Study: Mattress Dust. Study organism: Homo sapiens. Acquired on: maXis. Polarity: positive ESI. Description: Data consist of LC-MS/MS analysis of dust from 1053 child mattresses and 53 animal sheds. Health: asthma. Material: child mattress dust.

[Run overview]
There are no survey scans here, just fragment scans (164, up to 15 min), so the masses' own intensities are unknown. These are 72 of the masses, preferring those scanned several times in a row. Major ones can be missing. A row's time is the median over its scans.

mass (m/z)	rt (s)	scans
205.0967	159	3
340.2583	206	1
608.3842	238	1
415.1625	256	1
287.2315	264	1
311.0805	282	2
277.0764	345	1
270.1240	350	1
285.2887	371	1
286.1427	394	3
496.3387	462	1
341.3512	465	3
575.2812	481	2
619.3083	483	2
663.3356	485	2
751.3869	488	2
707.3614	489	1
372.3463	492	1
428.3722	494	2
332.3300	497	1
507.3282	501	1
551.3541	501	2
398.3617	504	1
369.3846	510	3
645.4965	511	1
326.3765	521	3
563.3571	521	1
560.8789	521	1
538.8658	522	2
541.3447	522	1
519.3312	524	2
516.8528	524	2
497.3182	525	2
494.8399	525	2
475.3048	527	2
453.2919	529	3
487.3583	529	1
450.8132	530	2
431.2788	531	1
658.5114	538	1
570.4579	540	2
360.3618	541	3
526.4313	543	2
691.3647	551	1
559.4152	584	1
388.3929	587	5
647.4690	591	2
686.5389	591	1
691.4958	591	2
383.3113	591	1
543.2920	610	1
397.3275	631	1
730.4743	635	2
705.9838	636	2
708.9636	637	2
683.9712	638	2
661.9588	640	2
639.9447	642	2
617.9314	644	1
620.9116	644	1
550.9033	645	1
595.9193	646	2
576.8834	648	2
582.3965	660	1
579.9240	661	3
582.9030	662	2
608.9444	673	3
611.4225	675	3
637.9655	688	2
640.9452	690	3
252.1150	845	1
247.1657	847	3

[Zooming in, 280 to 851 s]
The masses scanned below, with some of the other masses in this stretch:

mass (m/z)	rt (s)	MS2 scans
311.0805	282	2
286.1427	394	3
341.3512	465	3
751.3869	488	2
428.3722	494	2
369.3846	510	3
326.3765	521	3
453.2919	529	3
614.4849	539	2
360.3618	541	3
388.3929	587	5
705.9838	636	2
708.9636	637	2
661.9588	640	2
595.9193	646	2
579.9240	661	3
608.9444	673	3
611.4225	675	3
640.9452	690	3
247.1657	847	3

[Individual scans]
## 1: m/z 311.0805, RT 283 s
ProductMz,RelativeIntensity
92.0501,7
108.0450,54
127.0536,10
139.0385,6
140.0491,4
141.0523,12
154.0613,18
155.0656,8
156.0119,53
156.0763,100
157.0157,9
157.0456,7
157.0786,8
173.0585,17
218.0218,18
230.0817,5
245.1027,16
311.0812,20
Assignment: [M+H]+ of C12H14N4O4S, probably Sulfadimethoxine, COc1cc(NS(=O)(=O)c2ccc(N)cc2)nc(OC)n1. Confidence 0.78. Class: Benzene and substituted derivatives.
Structure candidates for C12H14N4O4S [M+H]+, most likely first:
0.78 Sulfadimethoxine, COc1cc(NS(=O)(=O)c2ccc(N)cc2)nc(OC)n1
0.09 sulphamoprine, COc1cc(OC)nc(NS(=O)(=O)c2ccc(N)cc2)n1
0.05 Sulfadoxine, COc1ncnc(NS(=O)(=O)c2ccc(N)cc2)c1OC
0.08 something else
Peak formulas, by exact mass:
92.0501 C6H6N+
108.0450 C6H6NO+
127.0536 C10H7+
139.0385 C7H7O3+
154.0613 C6H8N3O2+
156.0119 C6H6NO2S+
156.0763 C6H10N3O2+
245.1027 C12H13N4O2+
311.0812 precursor

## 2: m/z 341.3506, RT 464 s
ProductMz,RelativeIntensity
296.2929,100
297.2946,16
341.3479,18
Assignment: Tentatively N-[3-(dimethylamino)propyl]hexadecanamide, CCCCCCCCCCCCCCCC(=O)NCCCN(C)C or a related isomer (C21H44N2O, [M+H]+). A better scan would help confirm this. Confidence 0.69.
Peak formulas, by exact mass:
296.2929 C19H38NO+

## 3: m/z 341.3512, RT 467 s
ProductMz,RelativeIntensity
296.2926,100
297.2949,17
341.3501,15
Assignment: Likely N-[3-(dimethylamino)propyl]hexadecanamide, CCCCCCCCCCCCCCCC(=O)NCCCN(C)C or a close isomer (C21H44N2O, [M+H]+). Confidence 0.74. Class: Fatty Acyls.
Peak formulas, by exact mass:
296.2926 C19H38NO+
341.3501 precursor

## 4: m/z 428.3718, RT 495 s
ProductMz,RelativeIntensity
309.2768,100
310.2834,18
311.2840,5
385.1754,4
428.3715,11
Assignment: Tentatively CCCCCCCCC=CCCCCCCCC(=O)OCC[N+](C)(CCO)CCO or a related isomer (C25H50NO4, [M]+). Confidence 0.59.
Peak formulas, by exact mass:
309.2768 C20H37O2+
428.3715 precursor

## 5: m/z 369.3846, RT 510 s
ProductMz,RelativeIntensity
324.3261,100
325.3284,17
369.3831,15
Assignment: Likely Stearamidopropyl dimethylamine, CCCCCCCCCCCCCCCCCC(=O)NCCCN(C)C or a close isomer (C23H48N2O, [M+H]+). Confidence 0.80. Class: Fatty Acyls.
Peak formulas, by exact mass:
324.3261 C21H42NO+
369.3831 precursor

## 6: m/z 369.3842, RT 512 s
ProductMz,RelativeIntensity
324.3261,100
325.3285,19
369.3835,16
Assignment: Likely Stearamidopropyl dimethylamine, CCCCCCCCCCCCCCCCCC(=O)NCCCN(C)C or a close isomer (C23H48N2O, [M+H]+). Confidence 0.80. Class: Fatty Acyls.
Peak formulas, by exact mass:
324.3261 C21H42NO+
369.3835 precursor

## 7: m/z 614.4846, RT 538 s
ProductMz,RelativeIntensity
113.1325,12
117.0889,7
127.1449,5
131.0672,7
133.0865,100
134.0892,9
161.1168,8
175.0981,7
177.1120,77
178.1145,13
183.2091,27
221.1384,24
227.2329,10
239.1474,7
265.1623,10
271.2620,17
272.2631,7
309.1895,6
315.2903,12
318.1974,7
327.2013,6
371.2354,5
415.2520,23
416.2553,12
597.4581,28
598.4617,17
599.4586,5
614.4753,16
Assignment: Tentatively CCCCCCCCCCCCCOCCOCCOCCOCCOCCOCCOCCOCCOCCO or a related isomer (C31H64O10, [M+NH4]+). Confidence 0.51. Class: Organooxygen compounds.
Structure candidates for C31H64O10 [M+NH4]+, most likely first:
0.37 CCCCCCCCCCCCCOCCOCCOCCOCCOCCOCCOCCOCCOCCO
0.06 CC(C)CCCCCCCCCCOCCOCCOCCOCCOCCOCCOCCOCCOCCO
0.04 CCCCCCCCCCC(C)COCCOCCOCCOCCOCCOCCOCCOCCOCCO
0.53 something else
Peak formulas, by exact mass:
113.1325 C8H17+
133.0865 C6H13O3+
161.1168 C8H17O3+
175.0981 C8H15O4+
183.2091 C13H27+
221.1384 C10H21O5+
239.1474 C10H23O6+
265.1623 C12H25O6+
271.2620 C17H35O2+
309.1895 C14H29O7+
315.2903 C19H39O3+
327.2013 C14H31O8+
415.2520 C18H39O10+
597.4581 C31H65O10+

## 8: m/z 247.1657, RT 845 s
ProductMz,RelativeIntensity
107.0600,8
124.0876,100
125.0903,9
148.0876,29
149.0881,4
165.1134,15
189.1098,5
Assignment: Tentative composition C12H19N6+. Confidence 0.74.
Peak formulas, by exact mass:
107.0600 C6H7N2+
124.0876 C6H10N3+
148.0876 C8H10N3+
165.1134 C8H13N4+

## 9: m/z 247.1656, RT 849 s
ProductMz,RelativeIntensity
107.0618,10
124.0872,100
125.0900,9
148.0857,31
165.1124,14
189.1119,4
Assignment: Tentative composition C12H19N6+. Confidence 0.74.
Peak formulas, by exact mass:
107.0618 C6H7N2+
124.0872 C6H10N3+
148.0857 C8H10N3+
165.1124 C8H13N4+
189.1119 C10H13N4+

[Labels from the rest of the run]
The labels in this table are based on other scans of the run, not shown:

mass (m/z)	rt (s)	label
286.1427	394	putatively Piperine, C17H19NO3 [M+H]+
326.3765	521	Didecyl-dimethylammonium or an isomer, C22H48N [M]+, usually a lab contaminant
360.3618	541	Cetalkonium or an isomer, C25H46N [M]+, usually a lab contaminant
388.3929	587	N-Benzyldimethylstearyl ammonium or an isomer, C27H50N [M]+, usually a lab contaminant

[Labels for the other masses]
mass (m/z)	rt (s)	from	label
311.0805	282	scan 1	likely Sulfadimethoxine, C12H14N4O4S [M+H]+, often an added standard
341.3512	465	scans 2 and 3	likely N-[3-(dimethylamino)propyl]hexadecanamide or an isomer, C21H44N2O [M+H]+, usually a lab contaminant
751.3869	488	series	probably a PEG-type polymer or detergent, one of a series 44.026 Da apart in neutral mass
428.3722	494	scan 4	tentatively CCCCCCCCC=CCCCCCCCC(=O)OCC[N+](C)(CCO)CCO or an isomer, C25H50NO4 [M]+, usually a lab contaminant
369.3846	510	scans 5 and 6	likely Stearamidopropyl dimethylamine or an isomer, C23H48N2O [M+H]+, usually a lab contaminant
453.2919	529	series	probably a PEG-type polymer or detergent, one of a series 44.026 Da apart in neutral mass
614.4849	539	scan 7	tentatively CCCCCCCCCCCCCOCCOCCOCCOCCOCCOCCOCCOCCOCCO or an isomer, C31H64O10 [M+NH4]+, usually a lab contaminant
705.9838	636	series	probably a PEG-type polymer or detergent, one of a series 44.026 Da apart in neutral mass
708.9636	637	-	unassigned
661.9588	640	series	probably a PEG-type polymer or detergent, one of a series 44.026 Da apart in neutral mass
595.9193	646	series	probably a PEG-type polymer or detergent, one of a series 44.026 Da apart in neutral mass
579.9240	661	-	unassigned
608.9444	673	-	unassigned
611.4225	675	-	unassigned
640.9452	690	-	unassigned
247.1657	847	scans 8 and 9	tentatively C12H19N6+